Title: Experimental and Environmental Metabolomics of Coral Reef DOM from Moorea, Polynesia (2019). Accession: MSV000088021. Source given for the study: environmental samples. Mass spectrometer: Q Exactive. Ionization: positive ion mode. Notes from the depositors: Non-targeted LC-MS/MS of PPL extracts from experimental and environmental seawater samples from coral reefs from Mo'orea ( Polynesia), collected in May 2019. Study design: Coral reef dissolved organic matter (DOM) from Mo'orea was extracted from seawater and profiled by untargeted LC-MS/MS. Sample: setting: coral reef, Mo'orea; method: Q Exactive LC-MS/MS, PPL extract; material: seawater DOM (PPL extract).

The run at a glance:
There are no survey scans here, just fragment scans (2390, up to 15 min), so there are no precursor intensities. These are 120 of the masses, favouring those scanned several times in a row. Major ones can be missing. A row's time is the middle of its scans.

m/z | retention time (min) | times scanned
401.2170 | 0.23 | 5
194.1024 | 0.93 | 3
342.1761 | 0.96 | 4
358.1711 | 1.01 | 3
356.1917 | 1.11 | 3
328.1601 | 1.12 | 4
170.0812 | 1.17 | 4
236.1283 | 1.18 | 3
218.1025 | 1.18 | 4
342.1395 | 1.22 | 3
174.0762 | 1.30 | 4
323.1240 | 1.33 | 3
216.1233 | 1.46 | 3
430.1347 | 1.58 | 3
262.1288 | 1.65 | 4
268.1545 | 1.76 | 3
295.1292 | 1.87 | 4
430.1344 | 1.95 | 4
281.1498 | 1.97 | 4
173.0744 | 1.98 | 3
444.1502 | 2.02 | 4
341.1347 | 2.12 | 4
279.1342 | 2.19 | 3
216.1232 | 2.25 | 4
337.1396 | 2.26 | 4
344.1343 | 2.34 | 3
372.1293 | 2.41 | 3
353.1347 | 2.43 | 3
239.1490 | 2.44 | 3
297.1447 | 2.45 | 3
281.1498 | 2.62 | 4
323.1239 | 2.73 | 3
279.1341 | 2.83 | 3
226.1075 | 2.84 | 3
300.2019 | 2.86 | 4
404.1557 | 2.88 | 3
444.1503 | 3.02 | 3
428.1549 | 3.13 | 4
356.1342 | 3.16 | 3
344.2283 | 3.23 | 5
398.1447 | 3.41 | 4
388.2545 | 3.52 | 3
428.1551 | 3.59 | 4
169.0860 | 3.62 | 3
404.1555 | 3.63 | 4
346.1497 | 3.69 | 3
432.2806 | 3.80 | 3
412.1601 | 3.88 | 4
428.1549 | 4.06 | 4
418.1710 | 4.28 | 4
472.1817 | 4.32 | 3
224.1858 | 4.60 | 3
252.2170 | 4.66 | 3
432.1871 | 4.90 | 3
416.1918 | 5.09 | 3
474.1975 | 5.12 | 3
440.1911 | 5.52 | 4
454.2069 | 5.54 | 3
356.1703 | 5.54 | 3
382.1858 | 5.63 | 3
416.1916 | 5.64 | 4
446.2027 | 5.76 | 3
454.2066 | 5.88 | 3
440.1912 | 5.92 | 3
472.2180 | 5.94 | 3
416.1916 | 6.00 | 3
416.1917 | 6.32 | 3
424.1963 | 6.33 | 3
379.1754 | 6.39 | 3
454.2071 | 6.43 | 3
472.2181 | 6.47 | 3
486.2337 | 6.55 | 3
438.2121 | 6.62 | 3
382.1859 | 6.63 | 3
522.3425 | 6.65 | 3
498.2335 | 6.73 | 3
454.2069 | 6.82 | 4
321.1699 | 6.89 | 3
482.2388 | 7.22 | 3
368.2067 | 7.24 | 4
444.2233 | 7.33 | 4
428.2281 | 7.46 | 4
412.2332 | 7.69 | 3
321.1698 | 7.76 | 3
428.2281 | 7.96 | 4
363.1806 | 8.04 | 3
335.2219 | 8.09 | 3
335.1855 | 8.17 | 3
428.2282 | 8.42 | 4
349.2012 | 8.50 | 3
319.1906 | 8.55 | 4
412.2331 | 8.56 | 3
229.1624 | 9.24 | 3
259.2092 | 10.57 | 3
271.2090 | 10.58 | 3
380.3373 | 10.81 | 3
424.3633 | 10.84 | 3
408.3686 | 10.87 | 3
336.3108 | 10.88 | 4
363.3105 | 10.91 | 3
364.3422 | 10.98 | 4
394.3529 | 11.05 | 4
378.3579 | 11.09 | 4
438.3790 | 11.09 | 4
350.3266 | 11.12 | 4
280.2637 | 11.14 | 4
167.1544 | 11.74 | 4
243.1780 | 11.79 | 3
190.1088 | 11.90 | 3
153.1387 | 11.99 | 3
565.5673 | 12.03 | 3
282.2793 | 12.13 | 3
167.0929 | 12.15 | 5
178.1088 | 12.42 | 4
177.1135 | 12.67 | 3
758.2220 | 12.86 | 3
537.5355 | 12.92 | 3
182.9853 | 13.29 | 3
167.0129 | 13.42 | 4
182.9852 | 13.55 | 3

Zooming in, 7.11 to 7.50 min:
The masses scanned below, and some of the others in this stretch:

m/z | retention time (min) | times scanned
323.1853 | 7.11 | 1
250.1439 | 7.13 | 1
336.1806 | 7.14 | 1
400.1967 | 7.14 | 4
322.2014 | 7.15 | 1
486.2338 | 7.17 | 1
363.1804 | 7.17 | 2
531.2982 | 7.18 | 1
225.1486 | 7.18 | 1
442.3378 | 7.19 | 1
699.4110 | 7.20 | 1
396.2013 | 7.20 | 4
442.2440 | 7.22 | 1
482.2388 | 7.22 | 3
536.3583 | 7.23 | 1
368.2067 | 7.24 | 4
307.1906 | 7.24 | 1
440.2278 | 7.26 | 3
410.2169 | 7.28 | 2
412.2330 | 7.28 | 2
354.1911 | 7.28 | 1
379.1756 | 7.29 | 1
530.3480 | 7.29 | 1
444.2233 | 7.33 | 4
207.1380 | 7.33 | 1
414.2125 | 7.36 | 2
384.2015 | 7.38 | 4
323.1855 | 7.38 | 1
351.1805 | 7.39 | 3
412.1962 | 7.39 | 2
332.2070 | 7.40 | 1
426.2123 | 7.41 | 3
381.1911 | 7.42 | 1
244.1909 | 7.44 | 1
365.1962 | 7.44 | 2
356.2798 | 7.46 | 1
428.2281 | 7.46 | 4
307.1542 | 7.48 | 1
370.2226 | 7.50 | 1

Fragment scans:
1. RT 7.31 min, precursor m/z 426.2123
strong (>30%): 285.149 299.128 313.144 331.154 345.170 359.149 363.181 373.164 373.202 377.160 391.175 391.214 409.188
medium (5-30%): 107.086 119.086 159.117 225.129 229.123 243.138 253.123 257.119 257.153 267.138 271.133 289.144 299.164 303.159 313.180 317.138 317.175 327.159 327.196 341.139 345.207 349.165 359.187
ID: Ion C21H32NO8+, likely [M+NH4]+ of C21H28O8; structure open. Estimated probability 0.99.
Assigned peaks:
- 107.086 C8H11+
- 119.086 C9H11+
- 159.117 C12H15+
- 229.123 C15H17O2+
- 243.138 C16H19O2+
- 257.153 C17H21O2+
- 267.138 C18H19O2+
- 285.149 C18H21O3+
- 289.144 C17H21O4+
- 299.128 C18H19O4+
- 299.164 C19H23O3+
- 303.159 C18H23O4+
- 313.144 C19H21O4+
- 313.180 C20H25O3+
- 317.138 C18H21O5+
- 317.175 C19H25O4+
- 327.159 C20H23O4+
- 331.154 C19H23O5+
- 341.139 C20H21O5+
- 345.170 C20H25O5+
- 349.165 C19H25O6+
- 359.149 C20H23O6+
- 363.181 C20H27O6+
- 373.164 C21H25O6+
- 377.160 C20H25O7+
- 391.175 C21H27O7+

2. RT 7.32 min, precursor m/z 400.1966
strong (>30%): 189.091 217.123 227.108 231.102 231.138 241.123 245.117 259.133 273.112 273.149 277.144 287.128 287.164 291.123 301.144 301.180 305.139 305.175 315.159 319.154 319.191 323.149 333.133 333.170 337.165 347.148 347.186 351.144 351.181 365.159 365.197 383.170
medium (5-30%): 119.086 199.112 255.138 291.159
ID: Ion C19H30NO8+, likely [M+NH4]+ of C19H26O8; structure open. Estimated probability 0.96.
Assigned peaks:
- 119.086 C9H11+
- 189.091 C12H13O2+
- 199.112 C14H15O+
- 217.123 C14H17O2+
- 231.138 C15H19O2+
- 241.123 C16H17O2+
- 255.138 C17H19O2+
- 259.133 C16H19O3+
- 273.112 C16H17O4+
- 273.149 C17H21O3+
- 277.144 C16H21O4+
- 287.128 C17H19O4+
- 287.164 C18H23O3+
- 291.123 C16H19O5+
- 291.159 C17H23O4+
- 301.144 C18H21O4+
- 305.139 C17H21O5+
- 305.175 C18H25O4+
- 319.154 C18H23O5+
- 323.149 C17H23O6+
- 333.133 C18H21O6+
- 337.165 C18H25O6+
- 347.148 C19H23O6+
- 351.144 C18H23O7+
- 365.159 C19H25O7+
- 383.170 C19H27O8+

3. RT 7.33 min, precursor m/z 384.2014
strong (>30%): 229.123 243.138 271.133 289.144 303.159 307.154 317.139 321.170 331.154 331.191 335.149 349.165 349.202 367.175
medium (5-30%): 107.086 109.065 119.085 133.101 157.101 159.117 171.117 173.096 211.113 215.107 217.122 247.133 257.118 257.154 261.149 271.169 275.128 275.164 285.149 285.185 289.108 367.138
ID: Ion C19H30NO7+, likely [M+NH4]+ of C19H26O7; structure open. Estimated probability 0.98.
Assigned peaks:
- 107.086 C8H11+
- 109.065 C7H9O+
- 119.085 C9H11+
- 133.101 C10H13+
- 157.101 C12H13+
- 159.117 C12H15+
- 171.117 C13H15+
- 173.096 C12H13O+
- 211.113 C15H15O+
- 217.122 C14H17O2+
- 243.138 C16H19O2+
- 247.133 C15H19O3+
- 257.118 C16H17O3+
- 257.154 C17H21O2+
- 261.149 C16H21O3+
- 271.133 C17H19O3+
- 271.169 C18H23O2+
- 275.128 C16H19O4+
- 275.164 C17H23O3+
- 285.149 C18H21O3+
- 289.108 C16H17O5+
- 289.144 C17H21O4+
- 303.159 C18H23O4+
- 307.154 C17H23O5+
- 317.139 C18H21O5+
- 321.170 C18H25O5+
- 331.154 C19H23O5+
- 335.149 C18H23O6+
- 349.165 C19H25O6+
- 367.175 C19H27O7+

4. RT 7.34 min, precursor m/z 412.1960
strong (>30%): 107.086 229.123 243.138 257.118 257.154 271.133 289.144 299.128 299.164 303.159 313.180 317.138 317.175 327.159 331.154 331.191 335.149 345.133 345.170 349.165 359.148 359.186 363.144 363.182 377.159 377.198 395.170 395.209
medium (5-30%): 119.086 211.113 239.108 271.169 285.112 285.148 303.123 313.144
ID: Ion C20H30NO8+, likely [M+NH4]+ of C20H26O8; structure open. Estimated probability 0.96.
Assigned peaks:
- 107.086 C8H11+
- 119.086 C9H11+
- 211.113 C15H15O+
- 229.123 C15H17O2+
- 243.138 C16H19O2+
- 257.154 C17H21O2+
- 271.133 C17H19O3+
- 271.169 C18H23O2+
- 285.112 C17H17O4+
- 285.148 C18H21O3+
- 289.144 C17H21O4+
- 299.128 C18H19O4+
- 299.164 C19H23O3+
- 303.123 C17H19O5+
- 303.159 C18H23O4+
- 313.144 C19H21O4+
- 317.138 C18H21O5+
- 317.175 C19H25O4+
- 331.154 C19H23O5+
- 335.149 C18H23O6+
- 345.133 C19H21O6+
- 349.165 C19H25O6+
- 359.148 C20H23O6+
- 363.144 C19H23O7+
- 377.159 C20H25O7+
- 395.170 C20H27O8+

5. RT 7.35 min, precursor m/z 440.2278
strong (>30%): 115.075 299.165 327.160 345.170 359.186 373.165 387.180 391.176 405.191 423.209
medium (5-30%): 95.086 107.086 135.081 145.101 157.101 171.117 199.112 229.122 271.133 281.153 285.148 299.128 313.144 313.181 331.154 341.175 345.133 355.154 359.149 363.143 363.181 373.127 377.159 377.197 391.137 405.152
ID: Ion C22H34NO8+, likely [M+NH4]+ of C22H30O8; structure open. Estimated probability 0.96.
Assigned peaks:
- 95.086 C7H11+
- 107.086 C8H11+
- 115.075 C6H11O2+
- 135.081 C9H11O+
- 145.101 C11H13+
- 157.101 C12H13+
- 171.117 C13H15+
- 199.112 C14H15O+
- 229.122 C15H17O2+
- 281.153 C19H21O2+
- 299.165 C19H23O3+
- 313.144 C19H21O4+
- 313.181 C20H25O3+
- 327.160 C20H23O4+
- 331.154 C19H23O5+
- 341.175 C21H25O4+
- 345.133 C19H21O6+
- 345.170 C20H25O5+
- 355.154 C21H23O5+
- 359.149 C20H23O6+
- 359.186 C21H27O5+
- 363.143 C19H23O7+
- 363.181 C20H27O6+
- 373.165 C21H25O6+
- 377.159 C20H25O7+
- 377.197 C21H29O6+
- 387.180 C22H27O6+
- 391.176 C21H27O7+
- 405.191 C22H29O7+

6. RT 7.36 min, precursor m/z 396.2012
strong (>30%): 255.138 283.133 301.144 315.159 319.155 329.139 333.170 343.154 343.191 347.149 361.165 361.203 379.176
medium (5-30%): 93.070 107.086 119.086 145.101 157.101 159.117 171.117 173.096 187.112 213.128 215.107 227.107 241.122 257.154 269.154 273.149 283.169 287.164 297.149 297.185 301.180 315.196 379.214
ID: Ion C20H30NO7+, likely [M+NH4]+ of C20H26O7; structure open. Estimated probability 0.99.
Assigned peaks:
- 93.070 C7H9+
- 107.086 C8H11+
- 119.086 C9H11+
- 145.101 C11H13+
- 157.101 C12H13+
- 159.117 C12H15+
- 171.117 C13H15+
- 173.096 C12H13O+
- 187.112 C13H15O+
- 213.128 C15H17O+
- 215.107 C14H15O2+
- 255.138 C17H19O2+
- 257.154 C17H21O2+
- 269.154 C18H21O2+
- 273.149 C17H21O3+
- 283.133 C18H19O3+
- 283.169 C19H23O2+
- 287.164 C18H23O3+
- 297.149 C19H21O3+
- 301.144 C18H21O4+
- 301.180 C19H25O3+
- 315.159 C19H23O4+
- 319.155 C18H23O5+
- 329.139 C19H21O5+
- 333.170 C19H25O5+
- 343.154 C20H23O5+
- 347.149 C19H23O6+
- 361.165 C20H25O6+
- 379.176 C20H27O7+

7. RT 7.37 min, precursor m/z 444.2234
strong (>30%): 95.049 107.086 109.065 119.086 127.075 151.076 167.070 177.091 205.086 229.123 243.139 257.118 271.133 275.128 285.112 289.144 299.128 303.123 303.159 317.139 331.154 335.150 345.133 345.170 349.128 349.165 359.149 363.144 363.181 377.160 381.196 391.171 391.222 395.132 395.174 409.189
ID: Ion C21H34NO9+, likely [M+NH4]+ of C21H30O9; structure open. Estimated probability 0.90.
Assigned peaks:
- 95.049 C6H7O+
- 107.086 C8H11+
- 109.065 C7H9O+
- 119.086 C9H11+
- 127.075 C7H11O2+
- 151.076 C9H11O2+
- 167.070 C9H11O3+
- 177.091 C11H13O2+
- 205.086 C12H13O3+
- 229.123 C15H17O2+
- 243.139 C16H19O2+
- 299.128 C18H19O4+
- 303.159 C18H23O4+
- 317.139 C18H21O5+
- 331.154 C19H23O5+
- 335.150 C18H23O6+
- 345.133 C19H21O6+
- 345.170 C20H25O5+
- 349.128 C18H21O7+
- 349.165 C19H25O6+
- 359.149 C20H23O6+
- 363.144 C19H23O7+
- 363.181 C20H27O6+
- 377.160 C20H25O7+

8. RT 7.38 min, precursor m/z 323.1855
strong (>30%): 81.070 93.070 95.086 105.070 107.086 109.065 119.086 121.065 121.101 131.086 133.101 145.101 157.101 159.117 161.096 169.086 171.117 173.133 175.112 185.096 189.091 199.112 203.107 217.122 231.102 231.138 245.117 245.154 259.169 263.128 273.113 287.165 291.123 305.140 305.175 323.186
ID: Composition C18H27O5+; not identified further. Estimated probability 0.99.
Assigned peaks:
- 81.070 C6H9+
- 93.070 C7H9+
- 95.086 C7H11+
- 105.070 C8H9+
- 107.086 C8H11+
- 109.065 C7H9O+
- 119.086 C9H11+
- 121.065 C8H9O+
- 121.101 C9H13+
- 131.086 C10H11+
- 133.101 C10H13+
- 145.101 C11H13+
- 157.101 C12H13+
- 159.117 C12H15+
- 161.096 C11H13O+
- 169.086 C9H13O3+
- 171.117 C13H15+
- 173.133 C13H17+
- 175.112 C12H15O+
- 189.091 C12H13O2+
- 203.107 C13H15O2+
- 217.122 C14H17O2+
- 231.138 C15H19O2+
- 245.117 C15H17O3+
- 245.154 C16H21O2+
- 259.169 C17H23O2+
- 263.128 C15H19O4+
- 287.165 C18H23O3+
- 305.175 C18H25O4+
- 323.186 C18H27O5+ (precursor)

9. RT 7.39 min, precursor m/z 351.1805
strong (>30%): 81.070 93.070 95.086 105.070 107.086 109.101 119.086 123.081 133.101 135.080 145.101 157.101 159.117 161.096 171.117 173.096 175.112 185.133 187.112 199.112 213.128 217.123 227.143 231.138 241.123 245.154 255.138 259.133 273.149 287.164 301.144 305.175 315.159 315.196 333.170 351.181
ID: Composition C19H27O6+; not identified further. Estimated probability 1.00.
Assigned peaks:
- 81.070 C6H9+
- 93.070 C7H9+
- 95.086 C7H11+
- 105.070 C8H9+
- 107.086 C8H11+
- 109.101 C8H13+
- 119.086 C9H11+
- 123.081 C8H11O+
- 133.101 C10H13+
- 135.080 C9H11O+
- 145.101 C11H13+
- 157.101 C12H13+
- 159.117 C12H15+
- 161.096 C11H13O+
- 171.117 C13H15+
- 173.096 C12H13O+
- 175.112 C12H15O+
- 185.133 C14H17+
- 187.112 C13H15O+
- 199.112 C14H15O+
- 213.128 C15H17O+
- 217.123 C14H17O2+
- 227.143 C16H19O+
- 231.138 C15H19O2+
- 241.123 C16H17O2+
- 245.154 C16H21O2+
- 255.138 C17H19O2+
- 259.133 C16H19O3+
- 273.149 C17H21O3+
- 287.164 C18H23O3+
- 301.144 C18H21O4+
- 305.175 C18H25O4+
- 315.159 C19H23O4+
- 333.170 C19H25O5+
- 351.181 C19H27O6+ (precursor)

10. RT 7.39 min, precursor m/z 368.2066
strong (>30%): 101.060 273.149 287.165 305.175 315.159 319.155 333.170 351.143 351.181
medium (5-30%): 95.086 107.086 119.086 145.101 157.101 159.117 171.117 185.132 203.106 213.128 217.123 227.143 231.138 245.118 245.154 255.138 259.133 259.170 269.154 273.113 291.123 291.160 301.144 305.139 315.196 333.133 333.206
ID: Ion C19H30NO6+, likely [M+NH4]+ of C19H26O6; structure open. Estimated probability 0.99.
Assigned peaks:
- 95.086 C7H11+
- 101.060 C5H9O2+
- 107.086 C8H11+
- 119.086 C9H11+
- 145.101 C11H13+
- 157.101 C12H13+
- 159.117 C12H15+
- 171.117 C13H15+
- 185.132 C14H17+
- 203.106 C13H15O2+
- 217.123 C14H17O2+
- 227.143 C16H19O+
- 231.138 C15H19O2+
- 245.154 C16H21O2+
- 255.138 C17H19O2+
- 259.133 C16H19O3+
- 259.170 C17H23O2+
- 269.154 C18H21O2+
- 273.113 C16H17O4+
- 273.149 C17H21O3+
- 287.165 C18H23O3+
- 291.123 C16H19O5+
- 291.160 C17H23O4+
- 301.144 C18H21O4+
- 305.139 C17H21O5+
- 305.175 C18H25O4+
- 315.159 C19H23O4+
- 319.155 C18H23O5+
- 333.170 C19H25O5+
- 351.181 C19H27O6+

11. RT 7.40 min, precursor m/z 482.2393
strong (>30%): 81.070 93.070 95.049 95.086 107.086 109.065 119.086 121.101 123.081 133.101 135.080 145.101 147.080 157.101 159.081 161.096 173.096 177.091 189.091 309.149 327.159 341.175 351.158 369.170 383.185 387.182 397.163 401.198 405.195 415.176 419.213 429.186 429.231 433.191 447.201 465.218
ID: Ion C24H36NO9+, likely [M+NH4]+ of C24H32O9; structure open. Estimated probability 0.97.
Assigned peaks:
- 81.070 C6H9+
- 93.070 C7H9+
- 95.049 C6H7O+
- 95.086 C7H11+
- 107.086 C8H11+
- 109.065 C7H9O+
- 119.086 C9H11+
- 121.101 C9H13+
- 123.081 C8H11O+
- 133.101 C10H13+
- 135.080 C9H11O+
- 145.101 C11H13+
- 147.080 C10H11O+
- 157.101 C12H13+
- 159.081 C11H11O+
- 161.096 C11H13O+
- 173.096 C12H13O+
- 177.091 C11H13O2+
- 189.091 C12H13O2+
- 341.175 C21H25O4+
- 369.170 C22H25O5+
- 383.185 C23H27O5+
- 387.182 C22H27O6+
- 415.176 C23H27O7+
- 447.201 C24H31O8+

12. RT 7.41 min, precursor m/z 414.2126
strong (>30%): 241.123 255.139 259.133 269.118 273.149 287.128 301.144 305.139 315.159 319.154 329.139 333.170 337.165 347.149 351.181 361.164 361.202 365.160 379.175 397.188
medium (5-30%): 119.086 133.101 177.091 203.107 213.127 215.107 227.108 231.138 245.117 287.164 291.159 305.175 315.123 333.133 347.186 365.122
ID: Ion C20H32NO8+, likely [M+NH4]+ of C20H28O8; structure open. Estimated probability 0.98.
Assigned peaks:
- 119.086 C9H11+
- 133.101 C10H13+
- 177.091 C11H13O2+
- 203.107 C13H15O2+
- 213.127 C15H17O+
- 215.107 C14H15O2+
- 231.138 C15H19O2+
- 255.139 C17H19O2+
- 269.118 C17H17O3+
- 273.149 C17H21O3+
- 287.128 C17H19O4+
- 287.164 C18H23O3+
- 291.159 C17H23O4+
- 301.144 C18H21O4+
- 305.139 C17H21O5+
- 305.175 C18H25O4+
- 315.123 C18H19O5+
- 315.159 C19H23O4+
- 319.154 C18H23O5+
- 329.139 C19H21O5+
- 333.133 C18H21O6+
- 333.170 C19H25O5+
- 337.165 C18H25O6+
- 347.149 C19H23O6+
- 351.181 C19H27O6+
- 361.164 C20H25O6+
- 365.160 C19H25O7+
- 379.175 C20H27O7+

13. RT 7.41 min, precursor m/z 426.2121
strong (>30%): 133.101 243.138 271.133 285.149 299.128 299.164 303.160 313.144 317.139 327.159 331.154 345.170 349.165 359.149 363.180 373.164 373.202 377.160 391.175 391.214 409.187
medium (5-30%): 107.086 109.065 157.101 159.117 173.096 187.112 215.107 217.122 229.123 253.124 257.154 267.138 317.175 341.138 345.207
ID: Ion C21H32NO8+, likely [M+NH4]+ of C21H28O8; structure open. Estimated probability 0.93.
Assigned peaks:
- 107.086 C8H11+
- 109.065 C7H9O+
- 133.101 C10H13+
- 157.101 C12H13+
- 159.117 C12H15+
- 173.096 C12H13O+
- 187.112 C13H15O+
- 215.107 C14H15O2+
- 217.122 C14H17O2+
- 229.123 C15H17O2+
- 243.138 C16H19O2+
- 257.154 C17H21O2+
- 267.138 C18H19O2+
- 285.149 C18H21O3+
- 299.128 C18H19O4+
- 299.164 C19H23O3+
- 303.160 C18H23O4+
- 313.144 C19H21O4+
- 317.139 C18H21O5+
- 317.175 C19H25O4+
- 327.159 C20H23O4+
- 331.154 C19H23O5+
- 341.138 C20H21O5+
- 345.170 C20H25O5+
- 349.165 C19H25O6+
- 359.149 C20H23O6+
- 363.180 C20H27O6+
- 373.164 C21H25O6+
- 377.160 C20H25O7+
- 391.175 C21H27O7+
- 409.187 C21H29O8+

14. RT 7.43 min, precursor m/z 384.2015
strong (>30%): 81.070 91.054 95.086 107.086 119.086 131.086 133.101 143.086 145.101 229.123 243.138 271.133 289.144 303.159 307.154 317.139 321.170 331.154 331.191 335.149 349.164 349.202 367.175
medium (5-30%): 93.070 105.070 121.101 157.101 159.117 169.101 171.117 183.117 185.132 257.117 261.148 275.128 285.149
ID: Ion C19H30NO7+, likely [M+NH4]+ of C19H26O7; structure open. Estimated probability 0.94.
Assigned peaks:
- 81.070 C6H9+
- 91.054 C7H7+
- 93.070 C7H9+
- 95.086 C7H11+
- 105.070 C8H9+
- 107.086 C8H11+
- 119.086 C9H11+
- 121.101 C9H13+
- 131.086 C10H11+
- 133.101 C10H13+
- 143.086 C11H11+
- 145.101 C11H13+
- 157.101 C12H13+
- 159.117 C12H15+
- 169.101 C13H13+
- 171.117 C13H15+
- 183.117 C14H15+
- 185.132 C14H17+
- 243.138 C16H19O2+
- 257.117 C16H17O3+
- 261.148 C16H21O3+
- 271.133 C17H19O3+
- 275.128 C16H19O4+
- 285.149 C18H21O3+
- 289.144 C17H21O4+
- 303.159 C18H23O4+
- 307.154 C17H23O5+
- 317.139 C18H21O5+
- 321.170 C18H25O5+
- 331.154 C19H23O5+
- 335.149 C18H23O6+
- 349.164 C19H25O6+
- 367.175 C19H27O7+

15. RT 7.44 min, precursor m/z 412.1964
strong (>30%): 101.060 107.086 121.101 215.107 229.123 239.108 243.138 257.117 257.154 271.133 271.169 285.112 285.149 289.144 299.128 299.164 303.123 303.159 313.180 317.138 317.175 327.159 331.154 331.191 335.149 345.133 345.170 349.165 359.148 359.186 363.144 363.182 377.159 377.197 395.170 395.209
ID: Ion C20H30NO8+, likely [M+NH4]+ of C20H26O8; structure open. Estimated probability 0.98.
Assigned peaks:
- 101.060 C5H9O2+
- 107.086 C8H11+
- 121.101 C9H13+
- 215.107 C14H15O2+
- 229.123 C15H17O2+
- 243.138 C16H19O2+
- 257.154 C17H21O2+
- 271.133 C17H19O3+
- 271.169 C18H23O2+
- 285.112 C17H17O4+
- 285.149 C18H21O3+
- 289.144 C17H21O4+
- 299.128 C18H19O4+
- 299.164 C19H23O3+
- 303.123 C17H19O5+
- 303.159 C18H23O4+
- 317.138 C18H21O5+
- 317.175 C19H25O4+
- 331.154 C19H23O5+
- 335.149 C18H23O6+
- 345.133 C19H21O6+
- 349.165 C19H25O6+
- 363.144 C19H23O7+
- 377.159 C20H25O7+
- 395.170 C20H27O8+

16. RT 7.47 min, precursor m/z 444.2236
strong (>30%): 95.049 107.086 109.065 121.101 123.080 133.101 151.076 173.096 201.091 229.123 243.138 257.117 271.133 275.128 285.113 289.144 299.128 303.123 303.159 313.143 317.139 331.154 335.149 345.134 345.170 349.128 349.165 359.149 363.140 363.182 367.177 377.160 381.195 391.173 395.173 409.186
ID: Ion C21H34NO9+, likely [M+NH4]+ of C21H30O9; structure open. Estimated probability 0.97.
Assigned peaks:
- 95.049 C6H7O+
- 107.086 C8H11+
- 109.065 C7H9O+
- 121.101 C9H13+
- 123.080 C8H11O+
- 133.101 C10H13+
- 151.076 C9H11O2+
- 173.096 C12H13O+
- 201.091 C13H13O2+
- 229.123 C15H17O2+
- 243.138 C16H19O2+
- 299.128 C18H19O4+
- 303.159 C18H23O4+
- 313.143 C19H21O4+
- 317.139 C18H21O5+
- 331.154 C19H23O5+
- 335.149 C18H23O6+
- 345.134 C19H21O6+
- 345.170 C20H25O5+
- 349.128 C18H21O7+
- 349.165 C19H25O6+
- 359.149 C20H23O6+
- 367.177 C19H27O7+
- 377.160 C20H25O7+
- 409.186 C21H29O8+

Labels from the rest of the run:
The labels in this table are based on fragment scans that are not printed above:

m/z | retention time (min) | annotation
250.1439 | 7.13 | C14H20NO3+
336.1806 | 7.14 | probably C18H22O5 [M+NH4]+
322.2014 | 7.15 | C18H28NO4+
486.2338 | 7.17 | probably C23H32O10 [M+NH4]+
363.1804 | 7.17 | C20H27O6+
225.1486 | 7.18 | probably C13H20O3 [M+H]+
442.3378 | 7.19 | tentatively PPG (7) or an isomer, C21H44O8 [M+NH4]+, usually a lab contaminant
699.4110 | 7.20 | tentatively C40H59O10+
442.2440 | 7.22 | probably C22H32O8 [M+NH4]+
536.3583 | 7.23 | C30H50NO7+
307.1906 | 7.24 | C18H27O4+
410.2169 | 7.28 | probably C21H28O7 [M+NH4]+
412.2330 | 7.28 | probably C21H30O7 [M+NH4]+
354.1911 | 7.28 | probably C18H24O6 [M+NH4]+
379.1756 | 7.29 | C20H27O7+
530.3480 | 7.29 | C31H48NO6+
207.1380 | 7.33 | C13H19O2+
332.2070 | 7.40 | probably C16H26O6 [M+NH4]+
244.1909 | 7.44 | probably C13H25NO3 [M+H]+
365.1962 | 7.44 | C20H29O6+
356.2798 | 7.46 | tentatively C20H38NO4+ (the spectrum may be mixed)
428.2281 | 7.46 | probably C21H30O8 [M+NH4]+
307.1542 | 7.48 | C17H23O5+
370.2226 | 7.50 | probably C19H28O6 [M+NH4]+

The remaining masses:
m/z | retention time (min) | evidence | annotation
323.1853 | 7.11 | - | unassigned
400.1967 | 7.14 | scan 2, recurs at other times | probably C19H26O8 [M+NH4]+ (perhaps background, or a peak's tail)
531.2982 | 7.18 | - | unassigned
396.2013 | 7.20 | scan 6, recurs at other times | probably C20H26O7 [M+NH4]+ (perhaps background, or a peak's tail)
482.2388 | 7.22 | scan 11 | probably C24H32O9 [M+NH4]+
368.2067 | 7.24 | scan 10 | probably C19H26O6 [M+NH4]+
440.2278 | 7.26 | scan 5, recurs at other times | probably C22H30O8 [M+NH4]+ (perhaps background, or a peak's tail)
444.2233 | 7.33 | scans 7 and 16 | probably C21H30O9 [M+NH4]+
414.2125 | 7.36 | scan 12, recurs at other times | probably C20H28O8 [M+NH4]+ (perhaps background, or a peak's tail)
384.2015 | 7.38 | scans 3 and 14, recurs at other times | probably C19H26O7 [M+NH4]+ (perhaps background, or a peak's tail)
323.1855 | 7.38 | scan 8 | C18H27O5+
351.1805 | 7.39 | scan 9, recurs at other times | C19H27O6+ (perhaps background, or a peak's tail)
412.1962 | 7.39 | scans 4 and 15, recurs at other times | probably C20H26O8 [M+NH4]+ (perhaps background, or a peak's tail)
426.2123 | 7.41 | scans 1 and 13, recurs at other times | probably C21H28O8 [M+NH4]+ (perhaps background, or a peak's tail)
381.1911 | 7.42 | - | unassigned